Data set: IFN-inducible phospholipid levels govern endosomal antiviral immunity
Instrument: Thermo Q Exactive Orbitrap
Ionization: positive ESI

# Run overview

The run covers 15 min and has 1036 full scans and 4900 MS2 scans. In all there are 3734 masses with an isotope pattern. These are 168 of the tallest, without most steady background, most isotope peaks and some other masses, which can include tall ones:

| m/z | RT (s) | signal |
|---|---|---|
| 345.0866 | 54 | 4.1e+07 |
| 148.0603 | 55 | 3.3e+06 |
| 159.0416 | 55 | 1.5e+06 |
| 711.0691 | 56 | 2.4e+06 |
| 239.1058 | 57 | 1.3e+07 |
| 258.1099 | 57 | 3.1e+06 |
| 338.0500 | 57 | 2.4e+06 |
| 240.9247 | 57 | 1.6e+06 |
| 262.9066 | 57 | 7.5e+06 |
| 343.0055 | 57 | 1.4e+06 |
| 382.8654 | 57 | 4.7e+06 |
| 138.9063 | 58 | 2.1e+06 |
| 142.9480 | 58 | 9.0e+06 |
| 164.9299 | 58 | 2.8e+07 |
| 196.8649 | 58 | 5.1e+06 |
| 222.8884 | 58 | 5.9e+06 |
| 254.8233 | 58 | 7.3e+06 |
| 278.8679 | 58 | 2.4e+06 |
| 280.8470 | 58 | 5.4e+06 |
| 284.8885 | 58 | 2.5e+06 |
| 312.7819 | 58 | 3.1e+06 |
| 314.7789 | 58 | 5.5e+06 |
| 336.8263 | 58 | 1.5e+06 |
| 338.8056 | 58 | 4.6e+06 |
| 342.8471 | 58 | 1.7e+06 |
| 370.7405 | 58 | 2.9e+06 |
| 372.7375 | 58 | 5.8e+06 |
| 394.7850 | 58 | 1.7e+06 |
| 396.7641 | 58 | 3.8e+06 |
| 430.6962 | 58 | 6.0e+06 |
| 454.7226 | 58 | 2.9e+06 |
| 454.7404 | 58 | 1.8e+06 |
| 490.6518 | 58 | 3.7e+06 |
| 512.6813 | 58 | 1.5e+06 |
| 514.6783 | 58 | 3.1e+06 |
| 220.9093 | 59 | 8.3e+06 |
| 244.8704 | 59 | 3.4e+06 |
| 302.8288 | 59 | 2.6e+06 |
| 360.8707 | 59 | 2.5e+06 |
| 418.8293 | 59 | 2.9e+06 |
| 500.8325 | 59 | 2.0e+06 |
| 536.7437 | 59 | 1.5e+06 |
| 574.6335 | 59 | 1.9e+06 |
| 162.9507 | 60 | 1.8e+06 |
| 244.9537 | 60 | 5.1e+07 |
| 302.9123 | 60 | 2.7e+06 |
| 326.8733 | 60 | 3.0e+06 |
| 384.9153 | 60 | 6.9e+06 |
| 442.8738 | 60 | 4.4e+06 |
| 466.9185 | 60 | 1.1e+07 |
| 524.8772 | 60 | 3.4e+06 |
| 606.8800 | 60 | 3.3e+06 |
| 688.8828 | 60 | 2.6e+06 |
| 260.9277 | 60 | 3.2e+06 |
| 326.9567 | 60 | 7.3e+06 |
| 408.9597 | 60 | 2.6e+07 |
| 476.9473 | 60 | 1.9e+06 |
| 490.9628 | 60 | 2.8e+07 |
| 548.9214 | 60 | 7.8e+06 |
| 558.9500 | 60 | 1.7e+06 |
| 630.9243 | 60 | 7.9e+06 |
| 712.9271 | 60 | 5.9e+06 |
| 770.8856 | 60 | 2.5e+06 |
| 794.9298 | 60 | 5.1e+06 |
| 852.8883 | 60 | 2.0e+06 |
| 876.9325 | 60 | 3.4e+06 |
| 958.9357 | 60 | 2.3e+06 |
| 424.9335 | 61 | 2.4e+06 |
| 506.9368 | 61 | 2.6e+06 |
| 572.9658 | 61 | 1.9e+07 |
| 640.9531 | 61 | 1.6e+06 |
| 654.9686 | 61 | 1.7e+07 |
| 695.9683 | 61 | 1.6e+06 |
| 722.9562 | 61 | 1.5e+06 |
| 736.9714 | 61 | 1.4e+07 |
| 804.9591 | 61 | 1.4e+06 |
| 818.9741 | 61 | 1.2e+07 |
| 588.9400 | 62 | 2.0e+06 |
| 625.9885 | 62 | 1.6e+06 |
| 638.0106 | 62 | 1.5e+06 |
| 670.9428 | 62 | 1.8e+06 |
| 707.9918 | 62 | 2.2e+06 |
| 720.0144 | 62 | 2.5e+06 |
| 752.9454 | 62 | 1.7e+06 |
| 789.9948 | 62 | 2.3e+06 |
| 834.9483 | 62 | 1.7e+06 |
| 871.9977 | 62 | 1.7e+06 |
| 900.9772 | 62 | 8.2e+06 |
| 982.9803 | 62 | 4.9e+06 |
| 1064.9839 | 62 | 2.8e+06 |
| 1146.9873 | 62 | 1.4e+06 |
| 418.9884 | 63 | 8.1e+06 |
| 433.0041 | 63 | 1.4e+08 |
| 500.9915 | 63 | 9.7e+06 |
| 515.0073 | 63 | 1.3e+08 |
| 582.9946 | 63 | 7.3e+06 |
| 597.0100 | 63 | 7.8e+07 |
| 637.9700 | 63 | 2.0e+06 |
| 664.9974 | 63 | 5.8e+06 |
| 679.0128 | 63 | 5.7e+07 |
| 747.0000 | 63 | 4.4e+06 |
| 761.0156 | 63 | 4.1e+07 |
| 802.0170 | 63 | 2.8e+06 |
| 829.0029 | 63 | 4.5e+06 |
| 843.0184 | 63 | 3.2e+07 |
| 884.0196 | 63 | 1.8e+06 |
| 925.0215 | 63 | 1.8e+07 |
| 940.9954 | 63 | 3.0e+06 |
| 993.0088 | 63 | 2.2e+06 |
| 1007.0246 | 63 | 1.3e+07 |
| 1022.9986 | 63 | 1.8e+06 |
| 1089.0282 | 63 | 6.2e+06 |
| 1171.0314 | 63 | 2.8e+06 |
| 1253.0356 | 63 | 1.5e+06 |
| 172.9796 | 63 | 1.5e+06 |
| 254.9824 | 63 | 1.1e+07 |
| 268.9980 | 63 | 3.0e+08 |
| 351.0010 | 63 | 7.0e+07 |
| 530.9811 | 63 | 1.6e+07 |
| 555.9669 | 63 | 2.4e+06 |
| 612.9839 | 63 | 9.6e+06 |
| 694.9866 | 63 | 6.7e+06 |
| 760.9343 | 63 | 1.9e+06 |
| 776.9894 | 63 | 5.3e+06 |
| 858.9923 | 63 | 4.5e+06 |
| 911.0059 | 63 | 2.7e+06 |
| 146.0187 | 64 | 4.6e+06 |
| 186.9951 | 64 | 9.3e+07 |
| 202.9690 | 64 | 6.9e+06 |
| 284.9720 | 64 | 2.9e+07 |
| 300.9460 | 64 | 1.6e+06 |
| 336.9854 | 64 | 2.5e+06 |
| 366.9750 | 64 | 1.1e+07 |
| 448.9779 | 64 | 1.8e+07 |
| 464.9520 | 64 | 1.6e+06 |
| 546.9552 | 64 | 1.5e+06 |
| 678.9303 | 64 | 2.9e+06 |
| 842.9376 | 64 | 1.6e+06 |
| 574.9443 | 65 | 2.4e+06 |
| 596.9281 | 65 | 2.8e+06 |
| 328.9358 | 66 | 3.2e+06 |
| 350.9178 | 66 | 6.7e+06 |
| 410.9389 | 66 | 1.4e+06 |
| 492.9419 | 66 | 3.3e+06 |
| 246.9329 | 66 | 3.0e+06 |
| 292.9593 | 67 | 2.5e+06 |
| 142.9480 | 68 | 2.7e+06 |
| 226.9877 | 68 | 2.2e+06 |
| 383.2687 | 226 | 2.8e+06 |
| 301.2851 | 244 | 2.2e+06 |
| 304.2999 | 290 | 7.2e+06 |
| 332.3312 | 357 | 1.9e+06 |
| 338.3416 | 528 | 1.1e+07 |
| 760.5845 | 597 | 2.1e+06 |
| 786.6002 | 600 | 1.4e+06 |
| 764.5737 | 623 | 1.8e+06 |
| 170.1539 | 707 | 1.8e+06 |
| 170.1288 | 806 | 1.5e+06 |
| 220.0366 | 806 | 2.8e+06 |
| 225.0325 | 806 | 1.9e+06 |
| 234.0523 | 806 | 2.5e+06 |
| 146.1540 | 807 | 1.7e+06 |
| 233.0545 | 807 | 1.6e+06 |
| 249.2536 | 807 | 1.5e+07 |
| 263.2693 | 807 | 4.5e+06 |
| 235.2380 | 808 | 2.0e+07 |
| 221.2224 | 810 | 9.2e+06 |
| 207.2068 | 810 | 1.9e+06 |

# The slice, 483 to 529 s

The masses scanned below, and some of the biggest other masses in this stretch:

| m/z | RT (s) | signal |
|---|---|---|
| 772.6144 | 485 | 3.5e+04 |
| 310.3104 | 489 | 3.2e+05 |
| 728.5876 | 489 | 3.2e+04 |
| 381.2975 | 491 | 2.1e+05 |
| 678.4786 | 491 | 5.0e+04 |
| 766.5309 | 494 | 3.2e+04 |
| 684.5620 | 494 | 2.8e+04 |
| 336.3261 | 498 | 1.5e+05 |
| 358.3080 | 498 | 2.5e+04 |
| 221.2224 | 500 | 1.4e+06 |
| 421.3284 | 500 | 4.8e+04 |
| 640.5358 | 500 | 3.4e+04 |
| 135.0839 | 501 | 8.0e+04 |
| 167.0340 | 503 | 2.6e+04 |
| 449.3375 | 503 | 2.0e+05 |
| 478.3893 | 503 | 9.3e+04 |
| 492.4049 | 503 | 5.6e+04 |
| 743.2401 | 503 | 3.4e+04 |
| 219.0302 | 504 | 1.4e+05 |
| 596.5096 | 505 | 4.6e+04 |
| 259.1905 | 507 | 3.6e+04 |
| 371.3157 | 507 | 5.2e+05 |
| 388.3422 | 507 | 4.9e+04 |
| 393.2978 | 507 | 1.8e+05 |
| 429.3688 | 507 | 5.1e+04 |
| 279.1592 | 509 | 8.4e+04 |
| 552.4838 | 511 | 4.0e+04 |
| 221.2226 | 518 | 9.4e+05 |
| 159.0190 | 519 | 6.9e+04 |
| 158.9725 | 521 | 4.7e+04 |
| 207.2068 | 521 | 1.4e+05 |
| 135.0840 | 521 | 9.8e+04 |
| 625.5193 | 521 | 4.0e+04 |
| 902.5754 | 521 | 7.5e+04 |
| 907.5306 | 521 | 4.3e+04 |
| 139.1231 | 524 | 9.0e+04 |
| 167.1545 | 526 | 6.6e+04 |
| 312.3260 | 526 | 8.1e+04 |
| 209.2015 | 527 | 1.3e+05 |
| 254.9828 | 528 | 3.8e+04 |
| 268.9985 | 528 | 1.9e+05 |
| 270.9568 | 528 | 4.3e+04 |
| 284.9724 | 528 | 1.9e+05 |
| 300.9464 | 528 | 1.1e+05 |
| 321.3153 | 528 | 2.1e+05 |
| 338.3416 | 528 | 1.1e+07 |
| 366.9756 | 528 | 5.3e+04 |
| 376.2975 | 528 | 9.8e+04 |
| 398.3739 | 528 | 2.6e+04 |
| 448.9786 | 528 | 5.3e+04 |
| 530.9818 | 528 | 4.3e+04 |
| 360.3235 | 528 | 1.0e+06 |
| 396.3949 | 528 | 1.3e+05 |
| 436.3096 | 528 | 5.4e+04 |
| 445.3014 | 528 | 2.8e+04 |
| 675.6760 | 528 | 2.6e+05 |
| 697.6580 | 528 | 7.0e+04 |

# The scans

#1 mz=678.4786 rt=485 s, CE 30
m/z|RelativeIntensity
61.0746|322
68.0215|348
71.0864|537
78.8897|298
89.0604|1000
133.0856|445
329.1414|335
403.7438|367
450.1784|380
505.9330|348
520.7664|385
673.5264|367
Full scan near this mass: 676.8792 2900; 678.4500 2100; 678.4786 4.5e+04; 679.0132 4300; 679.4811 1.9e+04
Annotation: Likely formula C35H64O11 ([M+NH4]+, ion C35H68NO11+). Much of the strong signal is not assigned to this ion.

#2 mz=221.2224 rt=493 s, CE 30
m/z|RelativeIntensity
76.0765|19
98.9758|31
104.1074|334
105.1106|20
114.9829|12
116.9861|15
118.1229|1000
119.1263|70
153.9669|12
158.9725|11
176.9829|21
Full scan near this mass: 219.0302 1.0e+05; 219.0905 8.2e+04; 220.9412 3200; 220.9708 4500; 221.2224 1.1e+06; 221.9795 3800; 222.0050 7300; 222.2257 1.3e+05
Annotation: By mass alone: 118.1229 C6H16NO+, 104.1074 C5H14NO+.

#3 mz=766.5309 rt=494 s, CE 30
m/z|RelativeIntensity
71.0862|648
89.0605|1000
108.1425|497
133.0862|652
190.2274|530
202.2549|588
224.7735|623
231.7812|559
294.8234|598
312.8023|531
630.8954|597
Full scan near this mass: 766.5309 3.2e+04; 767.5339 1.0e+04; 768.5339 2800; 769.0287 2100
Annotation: Ion formula probably C39H76NO13+. Much of the strong signal is not assigned to this ion.

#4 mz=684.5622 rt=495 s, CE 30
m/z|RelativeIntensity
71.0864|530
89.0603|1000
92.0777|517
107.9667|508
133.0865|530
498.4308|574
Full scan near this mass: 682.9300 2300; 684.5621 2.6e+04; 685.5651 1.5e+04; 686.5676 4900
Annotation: Likely formula C36H74O10 ([M+NH4]+, ion C36H78NO10+). (p = 0.74).
Candidates for C36H74O10 [M+NH4]+, with the chance of each: CCCCCCCCCCCCCOCCOCCOCCOCCOCCOCCOCCOCCOCCOCC(C)CC: 0.11 | CCCCCCCCCCCCCOCCOCCOCCOCCOCCOCCOCCOCCOCCOCCCCC: 0.04 | CCCCCCCCCCCCCCCCCCOCCOCCOCCOCCOCCOCCOCCOCCOCCO: 0.03 | CCCCCCCCCCOCCOCCOCCOCCOCCOCCOCCOCCOCCOCCCCCCCC: 0.03 | something else: 0.79
Peak assignments: m/z 71.0864 C5H11+

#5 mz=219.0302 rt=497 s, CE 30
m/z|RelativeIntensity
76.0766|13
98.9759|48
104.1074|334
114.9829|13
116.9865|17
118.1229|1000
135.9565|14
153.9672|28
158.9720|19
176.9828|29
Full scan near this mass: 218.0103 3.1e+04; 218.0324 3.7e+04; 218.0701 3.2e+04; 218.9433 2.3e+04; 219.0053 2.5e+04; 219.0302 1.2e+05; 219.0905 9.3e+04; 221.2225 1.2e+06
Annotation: No confident match or formula. The spectrum may be mixed.

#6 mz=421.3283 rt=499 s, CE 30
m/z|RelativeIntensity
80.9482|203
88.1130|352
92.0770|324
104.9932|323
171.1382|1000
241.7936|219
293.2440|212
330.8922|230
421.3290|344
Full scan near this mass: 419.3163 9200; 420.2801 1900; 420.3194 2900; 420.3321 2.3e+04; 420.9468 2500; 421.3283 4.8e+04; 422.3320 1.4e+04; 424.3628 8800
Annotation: Ion formula probably C24H46NaO4+. This ion alone may not settle the call.

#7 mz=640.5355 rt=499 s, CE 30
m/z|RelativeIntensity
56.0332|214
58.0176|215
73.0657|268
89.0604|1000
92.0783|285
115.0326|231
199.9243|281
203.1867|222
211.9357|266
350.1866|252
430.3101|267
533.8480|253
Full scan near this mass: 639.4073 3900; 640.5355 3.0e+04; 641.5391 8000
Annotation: Ion formula probably C34H74NO9+.

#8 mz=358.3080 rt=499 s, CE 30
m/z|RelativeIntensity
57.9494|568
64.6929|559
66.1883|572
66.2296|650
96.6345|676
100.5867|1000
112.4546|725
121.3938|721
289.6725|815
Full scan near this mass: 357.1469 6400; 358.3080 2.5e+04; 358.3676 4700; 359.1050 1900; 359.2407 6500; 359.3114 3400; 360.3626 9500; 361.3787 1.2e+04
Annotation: Composition C22H41NNaO+; not identified further. This ion alone may not settle the call. Much of the strong signal is not assigned to this ion.

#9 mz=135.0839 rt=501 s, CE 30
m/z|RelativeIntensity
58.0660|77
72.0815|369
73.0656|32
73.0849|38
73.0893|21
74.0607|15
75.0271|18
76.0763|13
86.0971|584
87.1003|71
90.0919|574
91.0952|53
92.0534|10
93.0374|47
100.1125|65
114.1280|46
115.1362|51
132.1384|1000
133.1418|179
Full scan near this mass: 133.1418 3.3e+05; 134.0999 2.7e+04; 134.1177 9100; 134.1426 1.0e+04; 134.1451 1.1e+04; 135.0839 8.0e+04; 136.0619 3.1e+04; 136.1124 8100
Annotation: By mass alone: 72.0815 C4H10N+.

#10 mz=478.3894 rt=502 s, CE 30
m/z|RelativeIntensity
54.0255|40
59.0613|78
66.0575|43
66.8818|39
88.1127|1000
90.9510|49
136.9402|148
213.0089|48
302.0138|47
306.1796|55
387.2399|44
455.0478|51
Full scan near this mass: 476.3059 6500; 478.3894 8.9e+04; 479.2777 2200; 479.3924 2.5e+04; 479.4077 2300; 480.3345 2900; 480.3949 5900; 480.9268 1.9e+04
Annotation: Composition C29H52NO4+; not identified further. This scan alone may not settle the call. (p = 0.95).
Peak assignments: m/z 88.1127 C5H14N+

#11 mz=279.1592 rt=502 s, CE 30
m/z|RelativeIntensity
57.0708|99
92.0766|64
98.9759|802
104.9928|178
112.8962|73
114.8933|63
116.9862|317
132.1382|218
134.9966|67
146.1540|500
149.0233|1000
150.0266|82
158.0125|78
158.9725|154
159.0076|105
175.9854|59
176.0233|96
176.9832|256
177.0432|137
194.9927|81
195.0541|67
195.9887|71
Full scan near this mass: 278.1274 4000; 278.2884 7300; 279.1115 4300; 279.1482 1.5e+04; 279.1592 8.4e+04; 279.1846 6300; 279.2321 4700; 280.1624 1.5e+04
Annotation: Tentatively Dibutyl phthalate, CCCCOC(=O)c1ccccc1C(=O)OCCCC or a related isomer (C16H22O4, [M+H]+). Much of the strong signal is not assigned to this ion.

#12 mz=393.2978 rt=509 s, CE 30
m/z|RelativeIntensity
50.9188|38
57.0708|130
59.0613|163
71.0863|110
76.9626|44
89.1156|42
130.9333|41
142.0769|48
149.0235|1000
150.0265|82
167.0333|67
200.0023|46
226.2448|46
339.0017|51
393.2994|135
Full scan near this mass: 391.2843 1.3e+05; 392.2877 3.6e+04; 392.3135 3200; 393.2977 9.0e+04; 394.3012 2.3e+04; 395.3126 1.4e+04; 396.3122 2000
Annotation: Composition C22H42NaO4+; not identified further. This ion alone may not settle the call.

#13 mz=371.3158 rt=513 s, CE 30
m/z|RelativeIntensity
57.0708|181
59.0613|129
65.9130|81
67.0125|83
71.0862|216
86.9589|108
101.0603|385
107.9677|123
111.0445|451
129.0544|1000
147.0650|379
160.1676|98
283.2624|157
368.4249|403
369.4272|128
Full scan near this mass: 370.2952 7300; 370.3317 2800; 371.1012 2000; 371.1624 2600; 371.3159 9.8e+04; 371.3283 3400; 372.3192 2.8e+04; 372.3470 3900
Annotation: Appears at about the same time as scan 12, and together they fit one molecule, C22H42O4, as [M+Na]+ there and [M+H]+ here. Likely Di(2-ethylhexyl) adipate, CCCCC(CC)COC(=O)CCCCC(=O)OCC(CC)CCCC (C22H42O4, [M+H]+). (p = 0.80). Class: Fatty Acyls.
Candidates for C22H42O4 [M+H]+, with the chance of each: Di(2-ethylhexyl) adipate, CCCCC(CC)COC(=O)CCCCC(=O)OCC(CC)CCCC: 0.80 | Dioctyl adipate, CCCCCCCCOC(=O)CCCCC(=O)OCCCCCCCC: 0.05 | something else: 0.15
Peak assignments: m/z 147.0650 C6H11O4+ | m/z 129.0544 C6H9O3+ | m/z 111.0445 C6H7O2+ | m/z 101.0603 C5H9O2+ | m/z 71.0862 C5H11+ | m/z 57.0708 C4H9+ from *CCCC

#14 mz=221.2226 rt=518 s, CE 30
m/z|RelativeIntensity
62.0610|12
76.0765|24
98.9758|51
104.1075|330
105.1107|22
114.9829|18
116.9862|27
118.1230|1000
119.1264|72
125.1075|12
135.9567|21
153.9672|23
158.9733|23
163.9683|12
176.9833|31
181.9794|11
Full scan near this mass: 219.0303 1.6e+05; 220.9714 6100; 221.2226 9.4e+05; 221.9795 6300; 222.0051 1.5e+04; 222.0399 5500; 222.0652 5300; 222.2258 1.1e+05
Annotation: By mass alone: 118.1230 C6H16NO+, 104.1075 C5H14NO+.

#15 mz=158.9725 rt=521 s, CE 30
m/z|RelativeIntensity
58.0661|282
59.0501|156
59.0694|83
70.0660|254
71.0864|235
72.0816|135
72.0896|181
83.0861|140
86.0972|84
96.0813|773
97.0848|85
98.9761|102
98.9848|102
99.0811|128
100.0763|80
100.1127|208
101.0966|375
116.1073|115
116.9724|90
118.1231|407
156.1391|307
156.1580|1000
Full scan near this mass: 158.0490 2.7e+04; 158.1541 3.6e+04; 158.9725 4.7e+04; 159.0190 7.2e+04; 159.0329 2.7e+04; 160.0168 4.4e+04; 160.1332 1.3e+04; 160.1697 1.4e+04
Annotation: Unknown. The spectrum may be mixed.

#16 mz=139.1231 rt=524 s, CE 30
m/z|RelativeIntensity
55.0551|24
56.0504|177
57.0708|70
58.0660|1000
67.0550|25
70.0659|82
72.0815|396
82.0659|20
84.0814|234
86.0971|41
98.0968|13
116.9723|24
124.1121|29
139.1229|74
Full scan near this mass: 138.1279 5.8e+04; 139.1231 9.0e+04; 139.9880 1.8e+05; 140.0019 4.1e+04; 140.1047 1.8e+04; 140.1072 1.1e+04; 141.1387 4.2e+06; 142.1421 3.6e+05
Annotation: Composition C8H15N2+; not identified further. (p = 1.00).
Peak assignments: m/z 139.1229 C8H15N2+ precursor | m/z 86.0971 C5H12N+ (C3H3N lost) | m/z 84.0814 C5H10N+ (C3H5N lost) | m/z 72.0815 C4H10N+ (C4H5N lost) | m/z 70.0659 C4H8N+ (C4H7N lost) | m/z 58.0660 C3H8N+ (C5H7N lost) | m/z 57.0708 C4H9+ (C4H6N2 lost) | m/z 56.0504 C3H6N+ (C5H9N lost)

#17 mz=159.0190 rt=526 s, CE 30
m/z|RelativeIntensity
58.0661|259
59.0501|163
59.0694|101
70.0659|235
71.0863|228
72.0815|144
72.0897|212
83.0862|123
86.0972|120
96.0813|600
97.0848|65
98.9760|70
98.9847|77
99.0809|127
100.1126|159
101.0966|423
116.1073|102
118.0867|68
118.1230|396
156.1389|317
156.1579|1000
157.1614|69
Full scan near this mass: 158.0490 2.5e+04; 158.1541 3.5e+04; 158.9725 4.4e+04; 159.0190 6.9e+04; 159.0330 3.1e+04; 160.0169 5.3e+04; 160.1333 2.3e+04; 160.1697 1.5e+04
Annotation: Not annotated. The spectrum may be mixed.

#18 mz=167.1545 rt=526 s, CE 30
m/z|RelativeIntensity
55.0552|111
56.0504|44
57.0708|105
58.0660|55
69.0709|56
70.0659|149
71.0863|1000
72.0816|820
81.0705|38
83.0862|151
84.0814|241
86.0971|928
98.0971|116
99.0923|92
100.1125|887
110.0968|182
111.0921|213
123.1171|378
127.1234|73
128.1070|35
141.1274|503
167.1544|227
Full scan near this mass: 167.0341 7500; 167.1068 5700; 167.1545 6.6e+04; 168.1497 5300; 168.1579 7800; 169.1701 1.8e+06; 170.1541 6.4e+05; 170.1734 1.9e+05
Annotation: Composition C10H19N2+; not identified further. (p = 0.93).
Peak assignments: m/z 167.1544 C10H19N2+ precursor | m/z 127.1234 C7H15N2+ (C3H4 lost) | m/z 123.1171 C9H15+ (CH4N2 lost) | m/z 111.0921 C6H11N2+ (C4H8 lost) | m/z 110.0968 C7H12N+ (C3H7N lost) | m/z 100.1125 C6H14N+ (C4H5N lost) | m/z 99.0923 C5H11N2+ (C5H8 lost) | m/z 98.0971 C6H12N+ (C4H7N lost) | m/z 86.0971 C5H12N+ (C5H7N lost) | m/z 84.0814 C5H10N+ (C5H9N lost) | m/z 83.0862 C6H11+ (C4H8N2 lost) | m/z 72.0816 C4H10N+ (C6H9N lost) | m/z 71.0863 C5H11+ (C5H8N2 lost) | m/z 70.0659 C4H8N+ (C6H11N lost) | m/z 69.0709 C5H9+ (C5H10N2 lost) | m/z 58.0660 C3H8N+ | m/z 57.0708 C4H9+ | m/z 56.0504 C3H6N+ | m/z 55.0552 C4H7+

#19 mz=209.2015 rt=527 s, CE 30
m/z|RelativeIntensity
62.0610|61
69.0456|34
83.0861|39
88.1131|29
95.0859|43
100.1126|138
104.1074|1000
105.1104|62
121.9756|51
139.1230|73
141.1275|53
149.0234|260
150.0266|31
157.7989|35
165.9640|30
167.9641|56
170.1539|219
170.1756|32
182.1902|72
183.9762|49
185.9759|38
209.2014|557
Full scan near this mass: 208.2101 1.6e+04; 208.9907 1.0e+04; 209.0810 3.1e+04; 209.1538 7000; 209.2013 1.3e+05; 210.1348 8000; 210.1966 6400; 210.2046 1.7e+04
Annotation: Ion formula probably C13H25N2+. The call may need more than this one scan. Much of the strong signal is not assigned to this ion.

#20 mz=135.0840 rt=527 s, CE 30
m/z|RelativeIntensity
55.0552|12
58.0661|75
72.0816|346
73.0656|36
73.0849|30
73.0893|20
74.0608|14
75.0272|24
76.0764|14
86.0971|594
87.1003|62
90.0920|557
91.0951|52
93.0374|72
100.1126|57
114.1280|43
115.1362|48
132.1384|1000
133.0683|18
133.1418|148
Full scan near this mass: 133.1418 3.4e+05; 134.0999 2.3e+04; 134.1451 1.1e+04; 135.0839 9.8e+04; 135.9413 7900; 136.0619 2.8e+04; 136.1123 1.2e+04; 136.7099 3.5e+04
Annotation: Unknown.

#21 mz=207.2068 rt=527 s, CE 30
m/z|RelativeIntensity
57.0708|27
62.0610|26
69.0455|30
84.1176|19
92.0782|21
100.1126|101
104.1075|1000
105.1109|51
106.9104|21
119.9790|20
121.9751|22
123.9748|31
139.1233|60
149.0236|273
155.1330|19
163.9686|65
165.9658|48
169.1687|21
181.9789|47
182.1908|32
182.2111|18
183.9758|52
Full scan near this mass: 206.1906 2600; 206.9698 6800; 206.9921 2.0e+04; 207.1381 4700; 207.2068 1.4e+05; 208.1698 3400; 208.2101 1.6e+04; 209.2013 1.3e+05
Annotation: Possibly a dimer of the ion at 104.1075. By mass alone: 104.1075 C5H14NO+.

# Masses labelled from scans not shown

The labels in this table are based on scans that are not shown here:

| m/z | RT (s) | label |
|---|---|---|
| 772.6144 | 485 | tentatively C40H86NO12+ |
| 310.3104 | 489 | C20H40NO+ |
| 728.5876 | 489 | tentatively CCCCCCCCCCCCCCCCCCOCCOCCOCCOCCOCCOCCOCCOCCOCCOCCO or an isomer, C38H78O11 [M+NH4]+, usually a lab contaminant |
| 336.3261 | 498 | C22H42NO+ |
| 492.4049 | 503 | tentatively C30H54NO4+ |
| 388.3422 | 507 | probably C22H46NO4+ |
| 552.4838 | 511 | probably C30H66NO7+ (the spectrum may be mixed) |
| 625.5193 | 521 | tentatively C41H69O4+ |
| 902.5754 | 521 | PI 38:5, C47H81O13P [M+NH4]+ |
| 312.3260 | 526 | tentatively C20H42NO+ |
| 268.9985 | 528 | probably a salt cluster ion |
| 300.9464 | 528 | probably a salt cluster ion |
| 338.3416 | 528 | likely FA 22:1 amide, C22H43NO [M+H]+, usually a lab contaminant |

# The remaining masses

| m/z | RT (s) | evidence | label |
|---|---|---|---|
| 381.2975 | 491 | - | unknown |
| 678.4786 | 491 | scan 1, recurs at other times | probably C35H64O11 [M+NH4]+ (the spectrum may be mixed) (perhaps background, or a peak's tail) |
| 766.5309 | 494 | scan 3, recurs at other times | tentatively C39H76NO13+ (the spectrum may be mixed) (perhaps background, or a peak's tail) |
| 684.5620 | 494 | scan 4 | probably C36H74O10 [M+NH4]+ |
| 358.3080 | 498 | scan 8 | probably C22H41NNaO+ (the spectrum may be mixed) |
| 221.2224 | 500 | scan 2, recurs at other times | unknown (perhaps background, or a peak's tail) |
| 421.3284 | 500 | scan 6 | tentatively C24H46NaO4+ |
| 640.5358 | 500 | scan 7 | tentatively C34H74NO9+ |
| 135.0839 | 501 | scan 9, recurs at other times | unknown (perhaps background, or a peak's tail) |
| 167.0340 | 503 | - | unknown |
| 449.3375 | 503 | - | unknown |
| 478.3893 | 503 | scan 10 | probably C29H52NO4+ |
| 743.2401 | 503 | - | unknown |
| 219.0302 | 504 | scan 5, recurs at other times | unknown (perhaps background, or a peak's tail) |
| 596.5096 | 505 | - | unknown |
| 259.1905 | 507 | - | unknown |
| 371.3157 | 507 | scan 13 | likely Di(2-ethylhexyl) adipate, C22H42O4 [M+H]+, usually a lab contaminant |
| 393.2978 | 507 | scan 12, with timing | probably [M+Na]+ of the molecule that gives 371.3157 (likely Di(2-ethylhexyl) adipate), usually a lab contaminant |
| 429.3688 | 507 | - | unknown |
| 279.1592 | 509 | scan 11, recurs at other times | tentatively Dibutyl phthalate or an isomer, C16H22O4 [M+H]+ (the spectrum may be mixed), usually a lab contaminant (perhaps background, or a peak's tail) |
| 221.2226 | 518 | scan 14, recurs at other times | unknown (perhaps background, or a peak's tail) |
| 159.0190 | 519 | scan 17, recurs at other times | unknown (perhaps background, or a peak's tail) |
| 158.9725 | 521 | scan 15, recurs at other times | unknown (perhaps background, or a peak's tail) |
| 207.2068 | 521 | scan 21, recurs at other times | unknown (perhaps background, or a peak's tail) |
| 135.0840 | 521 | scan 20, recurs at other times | unknown (perhaps background, or a peak's tail) |
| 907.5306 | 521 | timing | probably [M+Na]+ of the molecule that gives 902.5754 (PI 38:5) |
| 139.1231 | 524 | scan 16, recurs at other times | C8H15N2+ (perhaps background, or a peak's tail) |
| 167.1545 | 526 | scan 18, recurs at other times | C10H19N2+ (perhaps background, or a peak's tail) |
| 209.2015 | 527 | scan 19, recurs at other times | tentatively C13H25N2+ (the spectrum may be mixed) (perhaps background, or a peak's tail) |
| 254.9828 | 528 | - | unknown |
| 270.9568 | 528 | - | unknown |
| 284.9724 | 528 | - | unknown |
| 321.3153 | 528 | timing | probably [M+H-NH3]+ of the molecule that gives 338.3416 (likely FA 22:1 amide), usually a lab contaminant |
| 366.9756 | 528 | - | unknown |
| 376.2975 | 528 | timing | probably [M+K]+ of the molecule that gives 338.3416 (likely FA 22:1 amide), usually a lab contaminant |
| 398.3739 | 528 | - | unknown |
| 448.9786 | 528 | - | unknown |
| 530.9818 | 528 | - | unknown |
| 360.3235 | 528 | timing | probably [M+Na]+ of the molecule that gives 338.3416 (likely FA 22:1 amide), usually a lab contaminant |
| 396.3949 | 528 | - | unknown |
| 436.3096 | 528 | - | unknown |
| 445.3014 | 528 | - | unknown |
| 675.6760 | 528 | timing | probably [2M+H]+ of the molecule that gives 338.3416 (likely FA 22:1 amide), usually a lab contaminant |
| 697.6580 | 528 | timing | probably [2M+Na]+ of the molecule that gives 338.3416 (likely FA 22:1 amide), usually a lab contaminant |

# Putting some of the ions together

- At 507 s, 2 masses probably come from one molecule, likely Di(2-ethylhexyl) adipate (C22H42O4), usually a lab contaminant: 371.3157 [M+H]+ and 393.2978 [M+Na]+.
- At 521 s, 2 masses probably come from one molecule, PI 38:5 (C47H81O13P): 902.5754 [M+NH4]+ and 907.5306 [M+Na]+.
- At 528 s, 6 masses probably come from one molecule, likely FA 22:1 amide (C22H43NO), usually a lab contaminant: 338.3416 [M+H]+, 360.3235 [M+Na]+, 376.2975 [M+K]+, 675.6760 [2M+H]+, 697.6580 [2M+Na]+ and 321.3153 [M+H-NH3]+.